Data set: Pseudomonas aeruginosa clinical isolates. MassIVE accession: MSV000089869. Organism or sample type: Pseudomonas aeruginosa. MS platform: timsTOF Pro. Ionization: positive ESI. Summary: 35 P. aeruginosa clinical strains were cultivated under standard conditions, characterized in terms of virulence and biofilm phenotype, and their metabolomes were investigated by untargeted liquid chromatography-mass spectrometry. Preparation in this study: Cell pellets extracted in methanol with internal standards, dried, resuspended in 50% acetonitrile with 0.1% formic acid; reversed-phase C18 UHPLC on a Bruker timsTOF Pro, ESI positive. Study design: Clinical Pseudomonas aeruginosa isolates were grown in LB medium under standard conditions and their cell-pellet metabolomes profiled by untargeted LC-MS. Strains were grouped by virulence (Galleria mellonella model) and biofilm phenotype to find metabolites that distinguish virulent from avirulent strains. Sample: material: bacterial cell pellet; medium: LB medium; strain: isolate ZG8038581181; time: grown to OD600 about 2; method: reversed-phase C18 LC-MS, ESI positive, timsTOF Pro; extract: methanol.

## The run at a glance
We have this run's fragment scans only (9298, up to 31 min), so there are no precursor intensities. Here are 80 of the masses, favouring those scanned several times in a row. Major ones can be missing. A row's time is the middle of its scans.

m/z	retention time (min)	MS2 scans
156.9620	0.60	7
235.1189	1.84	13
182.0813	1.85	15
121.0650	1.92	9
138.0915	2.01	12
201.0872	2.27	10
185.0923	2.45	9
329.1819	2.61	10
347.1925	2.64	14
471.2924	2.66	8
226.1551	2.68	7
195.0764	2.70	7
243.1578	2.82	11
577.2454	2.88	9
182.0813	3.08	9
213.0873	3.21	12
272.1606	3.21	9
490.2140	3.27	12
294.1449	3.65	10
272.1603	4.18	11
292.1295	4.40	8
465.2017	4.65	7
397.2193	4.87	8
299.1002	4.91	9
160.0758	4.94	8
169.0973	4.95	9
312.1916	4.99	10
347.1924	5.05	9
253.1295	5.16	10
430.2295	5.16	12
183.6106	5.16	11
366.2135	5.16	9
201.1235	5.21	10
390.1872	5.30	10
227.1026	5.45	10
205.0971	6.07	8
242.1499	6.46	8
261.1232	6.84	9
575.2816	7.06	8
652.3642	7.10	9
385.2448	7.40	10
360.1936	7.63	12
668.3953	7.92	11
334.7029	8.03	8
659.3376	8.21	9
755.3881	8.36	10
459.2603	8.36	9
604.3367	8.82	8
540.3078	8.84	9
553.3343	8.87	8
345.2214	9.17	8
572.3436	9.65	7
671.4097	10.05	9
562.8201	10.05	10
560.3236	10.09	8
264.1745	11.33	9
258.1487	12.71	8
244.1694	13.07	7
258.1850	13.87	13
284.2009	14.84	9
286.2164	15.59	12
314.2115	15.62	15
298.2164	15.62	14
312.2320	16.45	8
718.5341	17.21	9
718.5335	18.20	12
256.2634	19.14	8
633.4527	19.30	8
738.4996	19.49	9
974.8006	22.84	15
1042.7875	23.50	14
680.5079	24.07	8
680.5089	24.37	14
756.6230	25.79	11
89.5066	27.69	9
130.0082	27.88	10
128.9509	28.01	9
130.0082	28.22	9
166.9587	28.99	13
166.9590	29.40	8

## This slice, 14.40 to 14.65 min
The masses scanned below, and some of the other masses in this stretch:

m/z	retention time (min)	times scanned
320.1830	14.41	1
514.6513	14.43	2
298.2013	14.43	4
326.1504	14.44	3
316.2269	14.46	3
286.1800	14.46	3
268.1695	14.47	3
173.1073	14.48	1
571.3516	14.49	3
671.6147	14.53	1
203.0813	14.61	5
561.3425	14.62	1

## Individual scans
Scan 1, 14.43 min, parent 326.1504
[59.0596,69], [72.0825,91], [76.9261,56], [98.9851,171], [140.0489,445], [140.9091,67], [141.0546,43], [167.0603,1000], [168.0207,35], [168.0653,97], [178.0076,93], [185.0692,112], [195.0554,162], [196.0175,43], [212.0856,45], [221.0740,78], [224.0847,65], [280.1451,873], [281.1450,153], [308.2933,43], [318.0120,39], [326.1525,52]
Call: C18H20N3O3+; most likely C18H19N3O3 as [M+H]+. No structure assigned. A better scan would help confirm this. (p = 0.93).
Assigned peaks: 326.1525 C18H20N3O3+ precursor; 280.1451 C17H18N3O+ (CH2O2 lost); 195.0554 C12H7N2O+ (C6H13NO2 lost); 167.0603 C11H7N2+ (C7H13NO3 lost); 140.0489 C10H6N+ (C8H14N2O3 lost); 59.0596 C2H7N2+

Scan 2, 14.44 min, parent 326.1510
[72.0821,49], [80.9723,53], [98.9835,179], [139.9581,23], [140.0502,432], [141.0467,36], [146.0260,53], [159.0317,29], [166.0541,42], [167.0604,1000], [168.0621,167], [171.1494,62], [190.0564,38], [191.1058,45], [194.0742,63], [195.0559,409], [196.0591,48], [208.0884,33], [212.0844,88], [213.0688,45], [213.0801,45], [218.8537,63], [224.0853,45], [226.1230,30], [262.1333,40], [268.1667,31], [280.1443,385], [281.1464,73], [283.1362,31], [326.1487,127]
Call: C18H20N3O3+; most likely C18H19N3O3 as [M+H]+. No structure assigned. (p = 0.97).
Chance of each structure for C18H19N3O3 [M+H]+: CC(C)CC(NC(=O)c1cc2c(cn1)[nH]c1ccccc12)C(=O)O (0.05); CCC(C)C(NC(=O)c1cc2c(cn1)[nH]c1ccccc12)C(=O)O (0.05); other (0.90)
Assigned peaks: 326.1487 C18H20N3O3+ precursor; 280.1443 C17H18N3O+ (CH2O2 lost); 195.0559 C12H7N2O+ (C6H13NO2 lost); 167.0604 C11H7N2+ (C7H13NO3 lost); 140.0502 C10H6N+ (C8H14N2O3 lost)

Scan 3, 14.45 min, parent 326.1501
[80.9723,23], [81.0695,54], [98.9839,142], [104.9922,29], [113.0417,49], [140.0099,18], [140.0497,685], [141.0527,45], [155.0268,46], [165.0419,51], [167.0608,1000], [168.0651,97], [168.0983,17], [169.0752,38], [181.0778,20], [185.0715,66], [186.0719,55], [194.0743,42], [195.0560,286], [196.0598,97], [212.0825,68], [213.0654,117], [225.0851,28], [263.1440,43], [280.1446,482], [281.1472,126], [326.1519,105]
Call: C18H20N3O3+; most likely C18H19N3O3 as [M+H]+. No structure assigned. (p = 0.98).
Chance of each structure for C18H19N3O3 [M+H]+: CC(C)CC(NC(=O)c1cc2c(cn1)[nH]c1ccccc12)C(=O)O (0.05); CCC(C)C(NC(=O)c1cc2c(cn1)[nH]c1ccccc12)C(=O)O (0.05); other (0.90)
Assigned peaks: 326.1519 C18H20N3O3+ precursor; 280.1446 C17H18N3O+ (CH2O2 lost); 213.0654 C12H9N2O2+ (C6H11NO lost); 212.0825 C12H10N3O+ (C6H10O2 lost); 195.0560 C12H7N2O+ (C6H13NO2 lost); 185.0715 C11H9N2O+ (C7H11NO2 lost); 167.0608 C11H7N2+ (C7H13NO3 lost); 140.0497 C10H6N+ (C8H14N2O3 lost); 81.0695 C6H9+

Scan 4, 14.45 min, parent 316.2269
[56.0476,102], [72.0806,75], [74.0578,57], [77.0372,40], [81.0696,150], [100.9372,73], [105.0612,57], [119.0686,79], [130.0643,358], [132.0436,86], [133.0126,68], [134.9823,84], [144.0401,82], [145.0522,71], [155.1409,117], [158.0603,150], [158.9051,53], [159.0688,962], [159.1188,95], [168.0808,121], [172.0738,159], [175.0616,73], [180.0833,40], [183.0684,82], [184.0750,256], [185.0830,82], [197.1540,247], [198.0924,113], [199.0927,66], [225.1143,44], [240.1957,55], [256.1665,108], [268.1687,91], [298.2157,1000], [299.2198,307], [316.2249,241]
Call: Ion formula probably C20H30NO2+. A better scan would help confirm this. (p = 0.82).
Assigned peaks: 316.2249 C20H30NO2+ precursor; 298.2157 C20H28NO+ (H2O lost); 268.1687 C18H22NO+; 240.1957 C14H26NO2+ (C6H4 lost); 197.1540 C12H21O2+ (C8H9N lost); 168.0808 C12H10N+; 159.0688 C10H9NO+•; 158.0603 C10H8NO+ (C10H22O lost); 132.0436 C8H6NO+ (C12H24O lost); 130.0643 C9H8N+ (C11H22O2 lost); 81.0696 C6H9+; 72.0806 C4H10N+

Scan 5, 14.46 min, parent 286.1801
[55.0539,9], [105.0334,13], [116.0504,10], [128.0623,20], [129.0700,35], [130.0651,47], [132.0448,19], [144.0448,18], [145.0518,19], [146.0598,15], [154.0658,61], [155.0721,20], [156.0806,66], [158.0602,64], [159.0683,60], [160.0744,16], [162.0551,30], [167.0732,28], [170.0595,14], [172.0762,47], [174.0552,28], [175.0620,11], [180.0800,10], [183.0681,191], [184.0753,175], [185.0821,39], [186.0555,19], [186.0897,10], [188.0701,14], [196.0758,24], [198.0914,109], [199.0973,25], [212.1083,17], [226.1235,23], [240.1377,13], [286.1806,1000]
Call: C18H23NO2, [M+H]+: CCCCCC=CCc1c(C)c(O)c2ccccc2[n+]1[O-] or an isomer (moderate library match).
Assigned peaks: 286.1806 C18H24NO2+ precursor; 240.1377 C16H18NO+ (C2H6O lost); 226.1235 C15H16NO+ (C3H8O lost); 198.0914 C13H12NO+ (C5H12O lost); 188.0701 C11H10NO2+ (C7H14 lost); 186.0555 C11H8NO2+ (C7H16 lost); 184.0753 C12H10NO+ (C6H14O lost); 183.0681 C12H9NO+•; 174.0552 C10H8NO2+ (C8H16 lost); 172.0762 C11H10NO+ (C7H14O lost); 162.0551 C9H8NO2+ (C9H16 lost); 159.0683 C10H9NO+•; 158.0602 C10H8NO+ (C8H16O lost); 156.0806 C11H10N+ (C7H14O2 lost); 146.0598 C9H8NO+ (C9H16O lost); 145.0518 C9H7NO+•; 144.0448 C9H6NO+ (C9H18O lost); 132.0448 C8H6NO+ (C10H18O lost); 130.0651 C9H8N+ (C9H16O2 lost); 116.0504 C8H6N+ (C10H18O2 lost)

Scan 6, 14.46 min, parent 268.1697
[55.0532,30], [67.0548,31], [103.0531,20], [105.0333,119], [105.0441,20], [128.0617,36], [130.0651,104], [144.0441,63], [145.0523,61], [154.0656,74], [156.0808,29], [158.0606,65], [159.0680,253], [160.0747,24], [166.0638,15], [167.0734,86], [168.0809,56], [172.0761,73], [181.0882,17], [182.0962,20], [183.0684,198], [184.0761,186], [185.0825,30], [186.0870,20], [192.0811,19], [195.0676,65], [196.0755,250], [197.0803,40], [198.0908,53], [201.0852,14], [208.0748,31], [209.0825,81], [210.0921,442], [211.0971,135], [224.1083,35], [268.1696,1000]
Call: Tentative formulas, best first: C18H22NO+, score 0.90. If right, neutral C18H21NO, [M+H]+. Under C18H22NO+: assigned product ions: 210.0921 C14H12NO+, 198.0908 C13H12NO+, 196.0755 C13H10NO+, 184.0761 C12H10NO+, 182.0962 C13H12N+, 172.0761 C11H10NO+, 168.0809 C12H10N+, 158.0606 C10H8NO+, 156.0808 C11H10N+, 154.0656 C11H8N+, 144.0441 C9H6NO+, 130.0651 C9H8N+, 105.0333 C7H5O+, 67.0548 C5H7+.

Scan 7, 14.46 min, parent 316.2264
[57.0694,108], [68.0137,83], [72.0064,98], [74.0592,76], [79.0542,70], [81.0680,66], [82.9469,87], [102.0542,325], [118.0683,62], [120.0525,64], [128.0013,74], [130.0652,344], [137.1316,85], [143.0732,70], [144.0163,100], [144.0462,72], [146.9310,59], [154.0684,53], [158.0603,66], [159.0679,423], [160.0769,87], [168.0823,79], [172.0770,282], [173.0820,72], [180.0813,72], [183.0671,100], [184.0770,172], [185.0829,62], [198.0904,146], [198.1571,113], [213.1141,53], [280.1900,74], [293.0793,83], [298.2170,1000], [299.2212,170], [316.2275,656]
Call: C20H30NO2+; most likely C20H29NO2 as [M+H]+. No structure assigned. (p = 0.94). Likely class: Quinolines and derivatives.
Chance of each structure for C20H29NO2 [M+H]+: CCCCCCCCC(O)CCc1cc(=O)c2ccccc2[nH]1 (in silico) (0.04); 1-oxido-2-undecyl-1H-quinolin-1-ium-4-one, CCCCCCCCCCCC1=CC(=O)c2ccccc2[NH+]1[O-] (0.03); CCCCCCCCCC(O)Cc1cc(=O)c2ccccc2[nH]1 (in silico) (0.03); other (0.90)
Assigned peaks: 316.2275 C20H30NO2+ precursor; 298.2170 C20H28NO+ (H2O lost); 159.0679 C10H9NO+•; 158.0603 C10H8NO+ (C10H22O lost); 137.1316 C10H17+ (C10H13NO2 lost); 130.0652 C9H8N+ (C11H22O2 lost); 102.0542 C4H8NO2+; 79.0542 C6H7+; 74.0592 C3H8NO+; 68.0137 C3H2NO+; 57.0694 C4H9+

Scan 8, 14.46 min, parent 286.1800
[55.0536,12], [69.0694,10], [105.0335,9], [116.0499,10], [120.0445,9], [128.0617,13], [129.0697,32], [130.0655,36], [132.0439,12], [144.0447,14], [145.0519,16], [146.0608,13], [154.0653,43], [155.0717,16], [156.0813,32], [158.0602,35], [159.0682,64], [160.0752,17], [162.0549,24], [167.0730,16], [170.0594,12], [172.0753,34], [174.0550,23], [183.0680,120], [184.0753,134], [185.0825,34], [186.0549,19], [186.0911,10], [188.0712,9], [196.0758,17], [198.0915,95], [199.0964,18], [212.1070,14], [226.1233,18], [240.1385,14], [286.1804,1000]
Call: C18H23NO2, [M+H]+: CCCCCC=CCc1c(C)c(O)c2ccccc2[n+]1[O-] or an isomer (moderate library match).
Assigned peaks: 286.1804 C18H24NO2+ precursor; 240.1385 C16H18NO+ (C2H6O lost); 226.1233 C15H16NO+ (C3H8O lost); 212.1070 C14H14NO+ (C4H10O lost); 198.0915 C13H12NO+ (C5H12O lost); 188.0712 C11H10NO2+ (C7H14 lost); 186.0911 C12H12NO+ (C6H12O lost); 186.0549 C11H8NO2+ (C7H16 lost); 184.0753 C12H10NO+ (C6H14O lost); 183.0680 C12H9NO+•; 174.0550 C10H8NO2+ (C8H16 lost); 172.0753 C11H10NO+ (C7H14O lost); 162.0549 C9H8NO2+ (C9H16 lost); 160.0752 C10H10NO+ (C8H14O lost); 159.0682 C10H9NO+•; 158.0602 C10H8NO+ (C8H16O lost); 156.0813 C11H10N+ (C7H14O2 lost); 146.0608 C9H8NO+ (C9H16O lost); 145.0519 C9H7NO+•; 144.0447 C9H6NO+ (C9H18O lost); 132.0439 C8H6NO+ (C10H18O lost); 130.0655 C9H8N+ (C9H16O2 lost); 120.0445 C7H6NO+ (C11H18O lost); 116.0499 C8H6N+ (C10H18O2 lost)

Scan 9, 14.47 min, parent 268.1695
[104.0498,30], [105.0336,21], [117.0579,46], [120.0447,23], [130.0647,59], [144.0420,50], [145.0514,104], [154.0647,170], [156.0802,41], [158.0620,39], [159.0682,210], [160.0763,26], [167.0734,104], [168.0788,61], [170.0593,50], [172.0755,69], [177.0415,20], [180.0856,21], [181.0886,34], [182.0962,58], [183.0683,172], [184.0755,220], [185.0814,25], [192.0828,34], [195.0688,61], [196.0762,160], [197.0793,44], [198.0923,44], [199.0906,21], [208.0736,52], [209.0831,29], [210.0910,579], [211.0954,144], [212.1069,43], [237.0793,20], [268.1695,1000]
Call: Formula C18H21NO ([M+H]+), rings plus double bonds: 9. No structure assigned.
Assigned peaks: 268.1695 C18H22NO+ precursor; 212.1069 C14H14NO+ (C4H8 lost); 210.0910 C14H12NO+ (C4H10 lost); 198.0923 C13H12NO+ (C5H10 lost); 196.0762 C13H10NO+ (C5H12 lost); 184.0755 C12H10NO+ (C6H12 lost); 183.0683 C12H9NO+•; 182.0962 C13H12N+ (C5H10O lost); 172.0755 C11H10NO+ (C7H12 lost); 170.0593 C11H8NO+ (C7H14 lost); 167.0734 C12H9N+•; 160.0763 C10H10NO+ (C8H12 lost); 159.0682 C10H9NO+•; 156.0802 C11H10N+ (C7H12O lost); 154.0647 C11H8N+ (C7H14O lost); 145.0514 C9H7NO+•; 130.0647 C9H8N+ (C9H14O lost); 120.0447 C7H6NO+ (C11H16 lost); 104.0498 C7H6N+ (C11H16O lost)

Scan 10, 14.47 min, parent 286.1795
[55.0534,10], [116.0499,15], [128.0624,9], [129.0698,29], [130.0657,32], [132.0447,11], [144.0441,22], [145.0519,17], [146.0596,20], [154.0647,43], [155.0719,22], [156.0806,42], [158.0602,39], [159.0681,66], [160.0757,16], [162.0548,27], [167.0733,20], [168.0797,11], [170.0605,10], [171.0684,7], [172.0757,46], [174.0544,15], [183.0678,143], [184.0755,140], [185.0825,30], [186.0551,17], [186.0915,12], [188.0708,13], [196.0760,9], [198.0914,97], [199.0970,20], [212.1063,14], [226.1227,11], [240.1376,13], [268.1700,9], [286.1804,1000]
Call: [M+H]+ of C18H23NO2; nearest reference CCCCCC=CCc1c(C)c(O)c2ccccc2[n+]1[O-], or a close isomer.
Assigned peaks: 286.1804 C18H24NO2+ precursor; 268.1700 C18H22NO+ (H2O lost); 240.1376 C16H18NO+ (C2H6O lost); 226.1227 C15H16NO+ (C3H8O lost); 212.1063 C14H14NO+ (C4H10O lost); 198.0914 C13H12NO+ (C5H12O lost); 188.0708 C11H10NO2+ (C7H14 lost); 186.0915 C12H12NO+ (C6H12O lost); 186.0551 C11H8NO2+ (C7H16 lost); 184.0755 C12H10NO+ (C6H14O lost); 183.0678 C12H9NO+•; 174.0544 C10H8NO2+ (C8H16 lost); 172.0757 C11H10NO+ (C7H14O lost); 162.0548 C9H8NO2+ (C9H16 lost); 160.0757 C10H10NO+ (C8H14O lost); 159.0681 C10H9NO+•; 158.0602 C10H8NO+ (C8H16O lost); 156.0806 C11H10N+ (C7H14O2 lost); 146.0596 C9H8NO+ (C9H16O lost); 145.0519 C9H7NO+•; 144.0441 C9H6NO+ (C9H18O lost); 132.0447 C8H6NO+ (C10H18O lost); 130.0657 C9H8N+ (C9H16O2 lost); 116.0499 C8H6N+ (C10H18O2 lost)

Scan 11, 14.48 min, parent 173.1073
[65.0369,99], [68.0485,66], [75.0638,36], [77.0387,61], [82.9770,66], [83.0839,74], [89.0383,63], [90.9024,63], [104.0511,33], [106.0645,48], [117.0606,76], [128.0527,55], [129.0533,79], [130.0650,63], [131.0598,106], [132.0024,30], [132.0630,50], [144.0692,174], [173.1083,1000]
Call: Ion formula probably C11H13N2+.

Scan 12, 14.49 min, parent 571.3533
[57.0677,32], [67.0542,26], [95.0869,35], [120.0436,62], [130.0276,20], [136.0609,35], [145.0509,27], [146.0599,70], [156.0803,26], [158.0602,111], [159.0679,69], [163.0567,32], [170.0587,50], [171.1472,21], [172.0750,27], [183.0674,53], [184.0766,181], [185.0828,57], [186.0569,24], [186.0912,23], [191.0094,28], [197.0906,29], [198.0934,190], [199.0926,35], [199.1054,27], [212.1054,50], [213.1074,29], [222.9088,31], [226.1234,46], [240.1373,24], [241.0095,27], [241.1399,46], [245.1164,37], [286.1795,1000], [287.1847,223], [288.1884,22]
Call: C36H47N2O4+; most likely C18H23NO2 as [2M+H]+. No structure assigned. Another ion of the same compound would help confirm this. (p = 0.71).
Assigned peaks: 286.1795 C18H24NO2+; 226.1234 C15H16NO+; 184.0766 C12H10NO+; 158.0602 C10H8NO+; 146.0599 C9H8NO+; 120.0436 C7H6NO+

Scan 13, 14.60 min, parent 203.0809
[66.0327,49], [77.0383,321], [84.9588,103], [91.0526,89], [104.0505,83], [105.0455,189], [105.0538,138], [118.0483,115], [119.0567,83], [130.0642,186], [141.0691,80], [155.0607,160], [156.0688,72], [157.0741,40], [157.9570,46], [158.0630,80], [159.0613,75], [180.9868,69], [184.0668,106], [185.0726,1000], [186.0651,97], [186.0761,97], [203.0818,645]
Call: Composition C11H11N2O2+; not identified further.

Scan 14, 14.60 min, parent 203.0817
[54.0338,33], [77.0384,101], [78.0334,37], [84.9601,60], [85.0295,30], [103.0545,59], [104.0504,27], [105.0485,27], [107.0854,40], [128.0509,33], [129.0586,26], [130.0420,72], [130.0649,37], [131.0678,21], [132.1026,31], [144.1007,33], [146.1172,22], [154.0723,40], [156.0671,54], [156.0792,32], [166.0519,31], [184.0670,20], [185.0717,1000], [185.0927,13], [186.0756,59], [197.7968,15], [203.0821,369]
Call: [M+H]+ of C11H10N2O2; best candidate, uncertain: Vasicinone, O=c1c2ccccc2nc2n1CCC2O. (p = 0.61). Likely class: Diazanaphthalenes.
Chance of each structure for C11H10N2O2 [M+H]+: Vasicinone, O=c1c2ccccc2nc2n1CCC2O (0.61); other (0.39)
Assigned peaks: 203.0821 C11H11N2O2+ precursor; 185.0717 C11H9N2O+ (H2O lost); 107.0854 C8H11+ (C3N2O2 lost); 103.0545 C8H7+ (C3H4N2O2 lost); 77.0384 C6H5+ (C5H6N2O2 lost)

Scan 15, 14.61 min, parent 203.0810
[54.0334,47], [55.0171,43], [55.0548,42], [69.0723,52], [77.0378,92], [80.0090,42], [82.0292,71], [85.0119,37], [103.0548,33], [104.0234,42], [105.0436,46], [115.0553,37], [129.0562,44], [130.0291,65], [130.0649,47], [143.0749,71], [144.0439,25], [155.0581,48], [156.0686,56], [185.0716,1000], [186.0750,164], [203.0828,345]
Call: [M+H]+ of C11H10N2O2; best candidate, uncertain: Vasicinone, O=c1c2ccccc2nc2n1CCC2O. (p = 0.64).
Chance of each structure for C11H10N2O2 [M+H]+: Vasicinone, O=c1c2ccccc2nc2n1CCC2O (0.64); other (0.36)
Assigned peaks: 203.0828 C11H11N2O2+ precursor; 185.0716 C11H9N2O+ (H2O lost); 130.0649 C9H8N+ (C2H3NO2 lost); 82.0292 C4H4NO+ (C7H7NO lost); 77.0378 C6H5+ (C5H6N2O2 lost); 55.0548 C4H7+ (C7H4N2O2 lost); 55.0171 C3H3O+ (C8H8N2O lost); 54.0334 C3H4N+ (C8H7NO2 lost)

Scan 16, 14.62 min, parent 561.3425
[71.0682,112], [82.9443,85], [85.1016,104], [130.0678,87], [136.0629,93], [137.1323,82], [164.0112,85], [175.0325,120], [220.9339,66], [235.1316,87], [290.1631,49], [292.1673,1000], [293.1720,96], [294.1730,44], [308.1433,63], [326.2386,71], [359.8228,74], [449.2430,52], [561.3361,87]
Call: Fragments with one fitting formula: 137.1323 C10H17+, 85.1016 C6H13+.

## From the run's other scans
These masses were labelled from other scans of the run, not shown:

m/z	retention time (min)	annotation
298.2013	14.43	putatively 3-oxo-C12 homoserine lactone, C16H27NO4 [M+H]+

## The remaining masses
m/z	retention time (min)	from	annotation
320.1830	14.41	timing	probably [M+Na]+ of the molecule that gives 298.2013 (putatively 3-oxo-C12 homoserine lactone)
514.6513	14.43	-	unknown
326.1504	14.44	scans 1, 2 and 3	probably C18H19N3O3 [M+H]+
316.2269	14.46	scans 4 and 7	probably C20H29NO2 [M+H]+
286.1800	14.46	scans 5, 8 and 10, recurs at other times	tentatively CCCCCC=CCc1c(C)c(O)c2ccccc2[n+]1[O-] or an isomer, C18H23NO2 [M+H]+ (perhaps background, or a peak's tail)
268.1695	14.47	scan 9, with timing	probably [M+H-H2O]+ of the molecule that gives 571.3516 (C18H23NO2)
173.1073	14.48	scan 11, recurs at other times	tentatively C11H13N2+ (perhaps background, or a peak's tail)
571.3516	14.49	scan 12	probably C18H23NO2 [2M+H]+
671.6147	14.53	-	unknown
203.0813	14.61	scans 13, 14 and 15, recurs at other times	tentatively Vasicinone, C11H10N2O2 [M+H]+ (perhaps background, or a peak's tail)
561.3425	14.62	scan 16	unknown

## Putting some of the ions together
- At 14.43 min, 2 masses probably come from one molecule, putatively 3-oxo-C12 homoserine lactone (C16H27NO4): 298.2013 [M+H]+ and 320.1830 [M+Na]+.
- At 14.49 min, 2 masses probably come from one molecule, C18H23NO2: 571.3516 [2M+H]+ and 268.1695 [M+H-H2O]+.